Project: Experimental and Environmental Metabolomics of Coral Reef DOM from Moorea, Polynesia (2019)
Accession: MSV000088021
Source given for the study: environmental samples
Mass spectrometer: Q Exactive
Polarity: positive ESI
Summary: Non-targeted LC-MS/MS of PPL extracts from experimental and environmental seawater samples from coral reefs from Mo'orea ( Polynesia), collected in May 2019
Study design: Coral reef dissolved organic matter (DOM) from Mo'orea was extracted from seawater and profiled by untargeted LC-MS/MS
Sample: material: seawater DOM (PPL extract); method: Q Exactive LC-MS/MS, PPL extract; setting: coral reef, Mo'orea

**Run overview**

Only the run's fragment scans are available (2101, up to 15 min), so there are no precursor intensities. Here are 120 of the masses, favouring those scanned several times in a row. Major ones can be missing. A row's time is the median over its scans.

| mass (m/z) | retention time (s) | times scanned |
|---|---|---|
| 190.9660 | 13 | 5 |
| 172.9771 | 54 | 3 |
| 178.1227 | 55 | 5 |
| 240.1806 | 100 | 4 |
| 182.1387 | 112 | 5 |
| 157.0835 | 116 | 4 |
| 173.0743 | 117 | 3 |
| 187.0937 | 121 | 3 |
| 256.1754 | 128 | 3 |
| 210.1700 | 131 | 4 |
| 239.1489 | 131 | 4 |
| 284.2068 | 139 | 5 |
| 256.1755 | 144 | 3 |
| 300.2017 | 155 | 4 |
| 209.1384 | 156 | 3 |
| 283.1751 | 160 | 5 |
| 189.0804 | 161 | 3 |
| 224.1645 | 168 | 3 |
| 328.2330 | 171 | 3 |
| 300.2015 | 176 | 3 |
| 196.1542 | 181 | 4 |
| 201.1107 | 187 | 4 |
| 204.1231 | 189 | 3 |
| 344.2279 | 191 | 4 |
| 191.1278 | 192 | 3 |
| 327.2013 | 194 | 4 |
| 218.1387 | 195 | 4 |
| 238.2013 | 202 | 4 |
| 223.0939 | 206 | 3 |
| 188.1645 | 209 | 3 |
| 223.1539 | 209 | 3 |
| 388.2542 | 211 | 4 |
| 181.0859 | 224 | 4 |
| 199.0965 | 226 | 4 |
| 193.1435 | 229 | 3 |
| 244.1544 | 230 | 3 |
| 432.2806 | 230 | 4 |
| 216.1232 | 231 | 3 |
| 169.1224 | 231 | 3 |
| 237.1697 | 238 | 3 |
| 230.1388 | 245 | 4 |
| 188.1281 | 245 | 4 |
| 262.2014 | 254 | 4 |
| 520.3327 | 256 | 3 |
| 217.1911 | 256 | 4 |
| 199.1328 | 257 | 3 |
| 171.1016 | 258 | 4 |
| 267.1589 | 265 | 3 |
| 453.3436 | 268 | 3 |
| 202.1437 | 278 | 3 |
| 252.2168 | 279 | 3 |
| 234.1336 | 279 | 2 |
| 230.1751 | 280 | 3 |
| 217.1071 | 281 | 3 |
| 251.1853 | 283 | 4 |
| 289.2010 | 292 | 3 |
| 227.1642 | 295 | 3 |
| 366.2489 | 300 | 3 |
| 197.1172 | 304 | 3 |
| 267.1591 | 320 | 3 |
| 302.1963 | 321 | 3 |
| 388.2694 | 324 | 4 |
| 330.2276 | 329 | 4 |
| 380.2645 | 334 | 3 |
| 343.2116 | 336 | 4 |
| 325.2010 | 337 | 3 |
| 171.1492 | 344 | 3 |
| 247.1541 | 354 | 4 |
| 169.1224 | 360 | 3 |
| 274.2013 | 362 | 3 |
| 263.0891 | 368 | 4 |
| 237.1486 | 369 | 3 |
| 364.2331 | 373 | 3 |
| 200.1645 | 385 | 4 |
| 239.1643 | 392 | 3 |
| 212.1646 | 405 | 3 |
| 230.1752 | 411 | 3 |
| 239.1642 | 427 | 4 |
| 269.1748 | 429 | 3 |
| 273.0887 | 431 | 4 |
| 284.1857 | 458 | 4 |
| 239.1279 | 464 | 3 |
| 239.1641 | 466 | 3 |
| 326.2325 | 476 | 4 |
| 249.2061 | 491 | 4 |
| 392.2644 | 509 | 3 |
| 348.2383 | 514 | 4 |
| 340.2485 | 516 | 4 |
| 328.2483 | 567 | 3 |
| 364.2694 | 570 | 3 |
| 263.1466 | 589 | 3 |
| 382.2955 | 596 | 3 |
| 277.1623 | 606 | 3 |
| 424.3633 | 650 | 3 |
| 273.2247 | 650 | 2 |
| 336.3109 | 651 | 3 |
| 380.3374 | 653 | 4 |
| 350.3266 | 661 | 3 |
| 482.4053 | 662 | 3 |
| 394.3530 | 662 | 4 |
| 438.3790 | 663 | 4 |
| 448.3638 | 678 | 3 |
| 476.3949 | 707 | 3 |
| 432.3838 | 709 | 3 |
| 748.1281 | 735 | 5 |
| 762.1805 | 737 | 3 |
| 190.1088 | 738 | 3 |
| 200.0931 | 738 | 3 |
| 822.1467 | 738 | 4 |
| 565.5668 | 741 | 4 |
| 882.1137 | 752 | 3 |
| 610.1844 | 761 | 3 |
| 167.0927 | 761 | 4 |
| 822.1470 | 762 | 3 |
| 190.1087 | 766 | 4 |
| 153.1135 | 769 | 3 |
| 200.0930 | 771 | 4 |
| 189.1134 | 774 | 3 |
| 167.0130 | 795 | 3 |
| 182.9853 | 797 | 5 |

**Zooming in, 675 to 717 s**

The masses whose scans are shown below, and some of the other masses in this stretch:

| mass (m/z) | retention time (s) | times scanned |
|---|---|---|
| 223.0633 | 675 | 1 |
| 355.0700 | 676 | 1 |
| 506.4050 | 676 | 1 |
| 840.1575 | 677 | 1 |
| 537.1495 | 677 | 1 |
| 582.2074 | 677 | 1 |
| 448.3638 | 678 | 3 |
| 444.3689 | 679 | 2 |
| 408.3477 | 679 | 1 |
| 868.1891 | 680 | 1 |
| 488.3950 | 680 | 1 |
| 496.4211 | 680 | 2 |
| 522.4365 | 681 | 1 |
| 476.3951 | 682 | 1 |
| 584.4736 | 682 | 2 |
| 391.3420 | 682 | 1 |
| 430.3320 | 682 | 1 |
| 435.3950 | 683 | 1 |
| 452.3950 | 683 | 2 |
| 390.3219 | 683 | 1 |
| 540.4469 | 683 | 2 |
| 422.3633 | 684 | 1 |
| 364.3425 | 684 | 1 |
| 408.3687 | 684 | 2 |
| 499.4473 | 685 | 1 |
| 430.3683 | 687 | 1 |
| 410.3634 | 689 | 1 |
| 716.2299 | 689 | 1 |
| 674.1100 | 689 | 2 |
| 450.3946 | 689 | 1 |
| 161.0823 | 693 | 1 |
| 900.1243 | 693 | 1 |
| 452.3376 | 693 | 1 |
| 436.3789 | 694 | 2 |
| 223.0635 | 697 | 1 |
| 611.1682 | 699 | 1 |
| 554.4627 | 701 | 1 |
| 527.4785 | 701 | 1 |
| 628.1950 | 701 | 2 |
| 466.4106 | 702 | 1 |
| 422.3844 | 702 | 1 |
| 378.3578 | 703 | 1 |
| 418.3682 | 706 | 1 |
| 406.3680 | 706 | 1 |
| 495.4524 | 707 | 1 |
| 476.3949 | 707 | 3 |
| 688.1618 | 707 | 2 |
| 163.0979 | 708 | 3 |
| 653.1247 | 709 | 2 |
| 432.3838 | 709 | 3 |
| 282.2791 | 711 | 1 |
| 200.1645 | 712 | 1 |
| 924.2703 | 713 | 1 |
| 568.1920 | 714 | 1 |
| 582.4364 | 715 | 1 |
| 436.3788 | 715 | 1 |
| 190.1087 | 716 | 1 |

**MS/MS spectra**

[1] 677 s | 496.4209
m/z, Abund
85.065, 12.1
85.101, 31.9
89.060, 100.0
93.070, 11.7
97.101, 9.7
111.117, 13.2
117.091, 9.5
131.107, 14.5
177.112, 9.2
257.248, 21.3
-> Tentatively 3,6,9,12,15,18-Hexaoxadotriacontan-1-ol, CCCCCCCCCCCCCCOCCOCCOCCOCCOCCOCCO or a related isomer (C26H54O7, [M+NH4]+). Likely class: Organooxygen compounds.
Assigned peaks: 257.248 C16H33O2+; 131.107 C7H15O2+; 117.091 C6H13O2+; 111.117 C8H15+; 97.101 C7H13+; 93.070 C7H9+; 85.101 C6H13+; 85.065 C5H9O+
Candidates for C26H54O7 [M+NH4]+, with the chance of each: 3,6,9,12,15,18-Hexaoxadotriacontan-1-ol, CCCCCCCCCCCCCCOCCOCCOCCOCCOCCOCCO (0.28); CCCCCCCCCCCCOCCOCCOCCOCCOCC(C)OCC(C)O (in silico) (0.04); not listed (0.68)

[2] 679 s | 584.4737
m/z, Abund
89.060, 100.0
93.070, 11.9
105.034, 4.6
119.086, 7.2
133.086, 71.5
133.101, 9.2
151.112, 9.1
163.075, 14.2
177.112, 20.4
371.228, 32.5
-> Tentatively CCCCCCCCCCCCCCOCCOCCOCCOCCOCCOCCOCCOCCO or a related isomer (C30H62O9, [M+NH4]+). Likely class: Organooxygen compounds.
Assigned peaks: 371.228 C16H35O9+; 177.112 C8H17O4+; 163.075 C10H11O2+; 151.112 C10H15O+; 133.101 C10H13+; 133.086 C6H13O3+; 119.086 C9H11+; 105.034 C7H5O+; 93.070 C7H9+; 89.060 C4H9O2+

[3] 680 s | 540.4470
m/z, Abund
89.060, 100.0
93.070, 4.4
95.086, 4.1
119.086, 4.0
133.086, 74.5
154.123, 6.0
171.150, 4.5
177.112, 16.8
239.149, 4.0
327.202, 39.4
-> Tentatively CCCCCCCCCCCCCCOCCOCCOCCOCCOCCOCCOCCO or a related isomer (C28H58O8, [M+NH4]+). Likely class: Organooxygen compounds.
Assigned peaks: 327.202 C14H31O8+; 239.149 C10H23O6+; 154.123 C9H16NO+; 95.086 C7H11+; 93.070 C7H9+

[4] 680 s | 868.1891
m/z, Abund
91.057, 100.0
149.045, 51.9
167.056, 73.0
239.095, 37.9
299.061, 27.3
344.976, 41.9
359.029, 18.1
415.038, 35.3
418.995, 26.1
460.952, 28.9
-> Likely siloxane background ion.

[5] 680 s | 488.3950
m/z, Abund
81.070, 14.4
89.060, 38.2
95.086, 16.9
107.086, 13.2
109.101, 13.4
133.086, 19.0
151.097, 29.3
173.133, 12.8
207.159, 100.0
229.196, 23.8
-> Composition C27H54NO6+; not identified further.
Assigned peaks: 229.196 C17H25+; 207.159 C10H23O4+; 173.133 C13H17+; 151.097 C6H15O4+; 109.101 C8H13+; 107.086 C8H11+; 95.086 C7H11+; 81.070 C6H9+

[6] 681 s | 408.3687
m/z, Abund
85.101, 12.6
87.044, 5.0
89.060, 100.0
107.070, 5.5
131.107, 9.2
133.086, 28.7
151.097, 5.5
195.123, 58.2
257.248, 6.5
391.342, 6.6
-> Tentatively 2-[2-[2-(2-tetradecoxyethoxy)ethoxy]ethoxy]ethanol, CCCCCCCCCCCCCCOCCOCCOCCOCCO or a related isomer (C22H46O5, [M+NH4]+). Likely class: Organooxygen compounds.
Assigned peaks: 391.342 C22H47O5+ (loss of NH3); 195.123 C8H19O5+; 151.097 C6H15O4+; 131.107 C7H15O2+; 107.070 C4H11O3+; 87.044 C4H7O2+; 85.101 C6H13+

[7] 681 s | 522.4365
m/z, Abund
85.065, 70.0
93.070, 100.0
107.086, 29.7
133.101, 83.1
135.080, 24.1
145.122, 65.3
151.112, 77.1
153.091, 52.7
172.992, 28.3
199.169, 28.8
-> Best ion formula, uncertain: C28H60NO7+. Another ion of the same compound would help confirm this.
Assigned peaks: 199.169 C12H23O2+; 153.091 C9H13O2+; 151.112 C10H15O+; 145.122 C8H17O2+; 135.080 C9H11O+; 133.101 C10H13+; 107.086 C8H11+; 93.070 C7H9+; 85.065 C5H9O+

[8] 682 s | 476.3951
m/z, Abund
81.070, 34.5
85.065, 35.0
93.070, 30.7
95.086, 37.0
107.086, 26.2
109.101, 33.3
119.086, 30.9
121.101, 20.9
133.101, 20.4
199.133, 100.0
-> Composition C26H54NO6+; not identified further. Another ion of the same compound would help confirm this.
Assigned peaks: 199.133 C11H19O3+; 133.101 C10H13+; 119.086 C9H11+; 109.101 C8H13+; 107.086 C8H11+; 95.086 C7H11+; 93.070 C7H9+; 85.065 C5H9O+; 81.070 C6H9+

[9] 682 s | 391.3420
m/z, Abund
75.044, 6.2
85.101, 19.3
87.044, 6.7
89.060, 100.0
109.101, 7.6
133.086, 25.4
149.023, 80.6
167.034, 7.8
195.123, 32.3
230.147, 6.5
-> Appears at about the same time as scan 6, and together they fit one molecule, C22H46O5, as [M+NH4]+ there and [M+H]+ here. Tentatively 2-[2-[2-(2-tetradecoxyethoxy)ethoxy]ethoxy]ethanol, CCCCCCCCCCCCCCOCCOCCOCCOCCO or a related isomer (C22H46O5, [M+H]+). Likely class: Organooxygen compounds.
Assigned peaks: 195.123 C8H19O5+; 109.101 C8H13+; 87.044 C4H7O2+; 85.101 C6H13+; 75.044 C3H7O2+
Candidates for C22H46O5 [M+H]+, with the chance of each: 2-[2-[2-(2-tetradecoxyethoxy)ethoxy]ethoxy]ethanol, CCCCCCCCCCCCCCOCCOCCOCCOCCO (0.35); not listed (0.65)

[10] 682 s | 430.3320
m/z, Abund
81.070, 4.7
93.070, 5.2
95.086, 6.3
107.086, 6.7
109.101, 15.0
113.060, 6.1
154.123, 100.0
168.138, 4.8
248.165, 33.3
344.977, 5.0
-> Composition C27H44NO3+; not identified further.
Assigned peaks: 248.165 C15H22NO2+; 168.138 C10H18NO+; 154.123 C9H16NO+; 113.060 C6H9O2+; 109.101 C8H13+; 107.086 C8H11+; 95.086 C7H11+; 93.070 C7H9+; 81.070 C6H9+

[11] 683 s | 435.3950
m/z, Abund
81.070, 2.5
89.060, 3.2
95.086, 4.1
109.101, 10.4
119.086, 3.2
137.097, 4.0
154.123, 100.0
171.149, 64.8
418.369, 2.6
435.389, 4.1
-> Composition C27H51N2O2+; not identified further.
Assigned peaks: 171.149 C9H19N2O+; 154.123 C9H16NO+; 109.101 C8H13+; 95.086 C7H11+

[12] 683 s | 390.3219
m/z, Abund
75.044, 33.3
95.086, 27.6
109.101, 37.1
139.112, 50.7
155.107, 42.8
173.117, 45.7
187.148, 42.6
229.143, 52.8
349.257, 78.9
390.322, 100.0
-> Best ion formula, uncertain: C21H44NO5+.
Assigned peaks: 390.322 C21H44NO5+ (precursor); 187.148 C14H19+; 173.117 C9H17O3+; 155.107 C9H15O2+; 139.112 C9H15O+; 109.101 C8H13+; 95.086 C7H11+; 75.044 C3H7O2+

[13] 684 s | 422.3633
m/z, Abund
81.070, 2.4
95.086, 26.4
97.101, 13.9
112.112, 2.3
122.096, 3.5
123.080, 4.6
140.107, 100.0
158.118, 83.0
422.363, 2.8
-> Likely formula C26H47NO3 ([M+H]+, ion C26H48NO3+).
Assigned peaks: 422.363 C26H48NO3+ (precursor); 158.118 C8H16NO2+; 140.107 C8H14NO+; 123.080 C8H11O+; 97.101 C7H13+; 95.086 C7H11+

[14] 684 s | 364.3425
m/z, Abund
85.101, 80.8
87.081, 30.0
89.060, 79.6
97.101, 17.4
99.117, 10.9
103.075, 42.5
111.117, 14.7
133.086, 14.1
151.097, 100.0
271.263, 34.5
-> Likely formula C20H42O4 ([M+NH4]+, ion C20H46NO4+). Likely class: Organooxygen compounds.
Assigned peaks: 271.263 C17H35O2+; 151.097 C6H15O4+; 111.117 C8H15+; 103.075 C5H11O2+; 99.117 C7H15+; 97.101 C7H13+; 87.081 C5H11O+; 85.101 C6H13+
Candidates for C20H42O4 [M+NH4]+, with the chance of each: 2-[2-(2-tetradecoxyethoxy)ethoxy]ethanol, CCCCCCCCCCCCCCOCCOCCOCCO (0.10); CCCCCCCCCCCCOCCOCC(C)OCC(C)O (in silico) (0.06); not listed (0.84)

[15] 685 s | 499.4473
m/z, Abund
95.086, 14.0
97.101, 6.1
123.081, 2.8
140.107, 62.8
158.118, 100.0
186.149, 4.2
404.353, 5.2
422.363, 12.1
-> Best ion formula, uncertain: C29H59N2O4+. Likely class: Fatty Acyls.
Assigned peaks: 422.363 C26H48NO3+; 404.353 C26H46NO2+; 186.149 C10H20NO2+; 158.118 C8H16NO2+; 140.107 C8H14NO+; 97.101 C7H13+; 95.086 C7H11+

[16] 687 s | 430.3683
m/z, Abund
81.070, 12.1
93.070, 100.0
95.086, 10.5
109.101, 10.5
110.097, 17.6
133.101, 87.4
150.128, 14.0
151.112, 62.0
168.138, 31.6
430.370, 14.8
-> Composition C28H48NO2+; not identified further.
Assigned peaks: 430.370 C28H48NO2+ (precursor); 168.138 C10H18NO+; 151.112 C10H15O+; 150.128 C10H16N+; 133.101 C10H13+; 110.097 C7H12N+; 109.101 C8H13+; 95.086 C7H11+; 93.070 C7H9+; 81.070 C6H9+

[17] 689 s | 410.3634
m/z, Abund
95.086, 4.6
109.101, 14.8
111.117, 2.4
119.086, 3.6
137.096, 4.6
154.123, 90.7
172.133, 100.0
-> Likely formula C25H47NO3 ([M+H]+, ion C25H48NO3+).
Assigned peaks: 172.133 C9H18NO2+; 154.123 C9H16NO+; 137.096 C9H13O+; 109.101 C8H13+; 95.086 C7H11+
Candidates for C25H47NO3 [M+H]+, with the chance of each: CCCCCCCCCCCCCCCC(=O)NCC1(CC(=O)O)CCCCC1 (in silico) (0.15); 2-(hexadecanoylamino)-6-methyl-5-methylideneheptanoic acid, C=C(CCC(NC(=O)CCCCCCCCCCCCCCC)C(=O)O)C(C)C (0.05); not listed (0.80)

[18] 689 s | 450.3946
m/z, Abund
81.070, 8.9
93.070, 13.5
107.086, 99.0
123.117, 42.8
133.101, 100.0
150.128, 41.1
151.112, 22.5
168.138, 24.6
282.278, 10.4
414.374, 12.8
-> Best ion formula, uncertain: C28H52NO3+.
Assigned peaks: 414.374 C28H48NO+ (loss of 2 H2O); 282.278 C18H36NO+; 168.138 C10H18NO+; 151.112 C10H15O+; 150.128 C10H16N+; 133.101 C10H13+; 123.117 C9H15+; 107.086 C8H11+; 93.070 C7H9+; 81.070 C6H9+

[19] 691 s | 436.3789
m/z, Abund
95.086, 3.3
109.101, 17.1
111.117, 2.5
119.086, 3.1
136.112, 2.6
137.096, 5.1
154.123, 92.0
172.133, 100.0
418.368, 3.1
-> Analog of FA 18:1 amide of gamma-aminobutyric acid; mass difference +68.0626, +C5H8. That gives C27H49NO3 ([M+H]+). The scaffold is a hypothesis.
Assigned peaks: 172.133 C9H18NO2+; 154.123 C9H16NO+; 137.096 C9H13O+; 109.101 C8H13+; 95.086 C7H11+

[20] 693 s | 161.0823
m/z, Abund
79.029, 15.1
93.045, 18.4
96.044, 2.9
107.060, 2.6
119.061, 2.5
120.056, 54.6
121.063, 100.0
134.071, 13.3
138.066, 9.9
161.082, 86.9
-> Composition C8H9N4+; not identified further.
Assigned peaks: 161.082 C8H9N4+ (precursor); 134.071 C7H8N3+ (loss of HCN); 121.063 C6H7N3+•; 120.056 C6H6N3+ (loss of C2H3N); 93.045 C5H5N2+ (loss of C3H4N2); 79.029 C4H3N2+ (loss of C4H6N2)

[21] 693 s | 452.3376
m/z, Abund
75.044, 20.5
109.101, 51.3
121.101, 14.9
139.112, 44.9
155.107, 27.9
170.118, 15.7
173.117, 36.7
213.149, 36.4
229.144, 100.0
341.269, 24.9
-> Best ion formula, uncertain: C26H46NO5+. Another ion of the same compound would help confirm this.
Assigned peaks: 341.269 C20H37O4+; 229.144 C12H21O4+; 213.149 C12H21O3+; 173.117 C9H17O3+; 170.118 C9H16NO2+; 155.107 C9H15O2+; 139.112 C9H15O+; 109.101 C8H13+; 75.044 C3H7O2+

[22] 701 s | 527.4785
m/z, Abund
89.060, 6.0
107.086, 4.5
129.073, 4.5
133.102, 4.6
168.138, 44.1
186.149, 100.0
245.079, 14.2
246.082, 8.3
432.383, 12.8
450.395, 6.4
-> Composition C31H63N2O4+; not identified further.
Assigned peaks: 450.395 C28H52NO3+; 432.383 C28H50NO2+; 186.149 C10H20NO2+; 168.138 C10H18NO+; 133.102 C10H13+; 107.086 C8H11+

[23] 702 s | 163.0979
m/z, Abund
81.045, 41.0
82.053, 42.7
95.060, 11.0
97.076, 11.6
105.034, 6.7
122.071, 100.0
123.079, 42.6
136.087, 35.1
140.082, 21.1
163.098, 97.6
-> Composition C8H11N4+; not identified further.
Assigned peaks: 163.098 C8H11N4+ (precursor); 136.087 C7H10N3+ (loss of HCN); 123.079 C6H9N3+•; 122.071 C6H8N3+ (loss of C2H3N); 97.076 C5H9N2+ (loss of C3H2N2); 95.060 C5H7N2+ (loss of C3H4N2); 81.045 C4H5N2+ (loss of C4H6N2)

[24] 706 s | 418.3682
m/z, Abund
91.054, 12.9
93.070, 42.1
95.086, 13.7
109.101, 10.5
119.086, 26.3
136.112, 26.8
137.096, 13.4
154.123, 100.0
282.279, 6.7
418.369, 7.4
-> Best ion formula, uncertain: C27H48NO2+.
Assigned peaks: 418.369 C27H48NO2+ (precursor); 282.279 C18H36NO+; 154.123 C9H16NO+; 137.096 C9H13O+; 136.112 C9H14N+; 119.086 C9H11+; 109.101 C8H13+; 95.086 C7H11+; 93.070 C7H9+; 91.054 C7H7+

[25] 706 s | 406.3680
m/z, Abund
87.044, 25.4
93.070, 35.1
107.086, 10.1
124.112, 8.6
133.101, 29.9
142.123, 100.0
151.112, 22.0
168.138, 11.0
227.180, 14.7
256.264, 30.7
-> Composition C26H48NO2+; not identified further.
Assigned peaks: 256.264 C16H34NO+; 168.138 C10H18NO+; 151.112 C10H15O+; 142.123 C8H16NO+; 133.101 C10H13+; 124.112 C8H14N+; 107.086 C8H11+; 93.070 C7H9+; 87.044 C4H7O2+

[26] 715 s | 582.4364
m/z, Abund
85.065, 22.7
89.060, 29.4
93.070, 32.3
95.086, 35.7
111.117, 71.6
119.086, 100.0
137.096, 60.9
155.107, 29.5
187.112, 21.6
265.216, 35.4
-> Best ion formula, uncertain: C33H60NO7+.
Assigned peaks: 265.216 C17H29O2+; 187.112 C13H15O+; 155.107 C9H15O2+; 137.096 C9H13O+; 119.086 C9H11+; 111.117 C8H15+; 95.086 C7H11+; 93.070 C7H9+; 85.065 C5H9O+

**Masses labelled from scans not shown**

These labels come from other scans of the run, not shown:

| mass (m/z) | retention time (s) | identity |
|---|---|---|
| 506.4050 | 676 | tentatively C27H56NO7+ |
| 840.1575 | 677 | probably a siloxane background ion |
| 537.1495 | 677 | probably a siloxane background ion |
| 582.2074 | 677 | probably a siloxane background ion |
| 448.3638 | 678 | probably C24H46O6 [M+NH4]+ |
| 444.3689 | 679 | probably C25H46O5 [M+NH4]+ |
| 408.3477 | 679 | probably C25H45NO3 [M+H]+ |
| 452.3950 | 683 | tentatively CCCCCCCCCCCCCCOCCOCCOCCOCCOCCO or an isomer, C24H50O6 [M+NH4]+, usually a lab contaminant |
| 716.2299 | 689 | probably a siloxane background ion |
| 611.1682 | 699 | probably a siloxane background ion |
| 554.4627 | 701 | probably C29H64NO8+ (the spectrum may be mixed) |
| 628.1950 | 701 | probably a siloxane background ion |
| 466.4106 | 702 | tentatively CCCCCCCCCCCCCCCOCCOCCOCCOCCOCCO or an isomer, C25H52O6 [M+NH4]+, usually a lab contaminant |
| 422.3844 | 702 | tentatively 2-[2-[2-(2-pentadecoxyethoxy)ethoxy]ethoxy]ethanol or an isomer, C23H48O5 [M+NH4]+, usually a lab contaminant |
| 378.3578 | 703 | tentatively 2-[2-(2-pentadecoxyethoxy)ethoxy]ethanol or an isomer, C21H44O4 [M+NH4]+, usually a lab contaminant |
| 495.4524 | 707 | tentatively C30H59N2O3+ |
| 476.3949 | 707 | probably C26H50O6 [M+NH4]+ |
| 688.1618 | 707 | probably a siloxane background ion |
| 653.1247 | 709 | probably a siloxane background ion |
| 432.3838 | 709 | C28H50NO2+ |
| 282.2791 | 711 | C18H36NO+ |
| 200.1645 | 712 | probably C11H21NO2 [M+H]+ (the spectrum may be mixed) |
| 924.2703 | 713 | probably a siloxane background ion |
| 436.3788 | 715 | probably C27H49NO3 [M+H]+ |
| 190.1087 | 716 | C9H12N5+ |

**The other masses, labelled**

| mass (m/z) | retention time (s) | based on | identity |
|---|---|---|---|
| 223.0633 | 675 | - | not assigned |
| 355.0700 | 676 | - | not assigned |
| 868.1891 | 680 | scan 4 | probably a siloxane background ion |
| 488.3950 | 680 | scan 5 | C27H54NO6+ |
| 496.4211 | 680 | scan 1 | tentatively 3,6,9,12,15,18-Hexaoxadotriacontan-1-ol or an isomer, C26H54O7 [M+NH4]+, usually a lab contaminant |
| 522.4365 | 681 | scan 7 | tentatively C28H60NO7+ |
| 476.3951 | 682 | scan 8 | probably C26H54NO6+ |
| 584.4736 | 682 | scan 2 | tentatively CCCCCCCCCCCCCCOCCOCCOCCOCCOCCOCCOCCOCCO or an isomer, C30H62O9 [M+NH4]+, usually a lab contaminant |
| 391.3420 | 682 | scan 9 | tentatively 2-[2-[2-(2-tetradecoxyethoxy)ethoxy]ethoxy]ethanol or an isomer, C22H46O5 [M+H]+, usually a lab contaminant |
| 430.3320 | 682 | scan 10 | C27H44NO3+ |
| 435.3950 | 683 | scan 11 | C27H51N2O2+ |
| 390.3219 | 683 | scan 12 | tentatively C21H44NO5+ |
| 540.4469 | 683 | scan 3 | tentatively CCCCCCCCCCCCCCOCCOCCOCCOCCOCCOCCOCCO or an isomer, C28H58O8 [M+NH4]+, usually a lab contaminant |
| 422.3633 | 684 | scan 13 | probably C26H47NO3 [M+H]+ |
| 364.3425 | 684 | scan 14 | probably C20H42O4 [M+NH4]+, in a PEG-type series, so probably a contaminant |
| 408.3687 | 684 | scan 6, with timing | probably [M+NH4]+ of the molecule that gives 391.3420 (C22H46O5), usually a lab contaminant |
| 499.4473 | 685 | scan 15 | tentatively C29H59N2O4+ |
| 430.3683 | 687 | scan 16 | C28H48NO2+ |
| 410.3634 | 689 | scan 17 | probably C25H47NO3 [M+H]+ |
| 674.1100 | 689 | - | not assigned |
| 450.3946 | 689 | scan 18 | tentatively C28H52NO3+ |
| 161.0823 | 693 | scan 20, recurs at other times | C8H9N4+ (perhaps background, or a peak's tail) |
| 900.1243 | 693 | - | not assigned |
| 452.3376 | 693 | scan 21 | tentatively C26H46NO5+ |
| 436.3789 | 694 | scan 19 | probably C27H49NO3 [M+H]+ |
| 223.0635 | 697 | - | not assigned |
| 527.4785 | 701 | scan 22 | C31H63N2O4+ |
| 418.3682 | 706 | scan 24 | tentatively C27H48NO2+ |
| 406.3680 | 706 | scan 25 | C26H48NO2+ |
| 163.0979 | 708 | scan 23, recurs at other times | C8H11N4+ (perhaps background, or a peak's tail) |
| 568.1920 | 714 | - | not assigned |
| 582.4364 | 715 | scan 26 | tentatively C33H60NO7+ |

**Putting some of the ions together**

- At 682 s, 2 masses probably come from one molecule, tentatively 2-[2-[2-(2-tetradecoxyethoxy)ethoxy]ethoxy]ethanol or an isomer (C22H46O5), usually a lab contaminant: 391.3420 [M+H]+ and 408.3687 [M+NH4]+.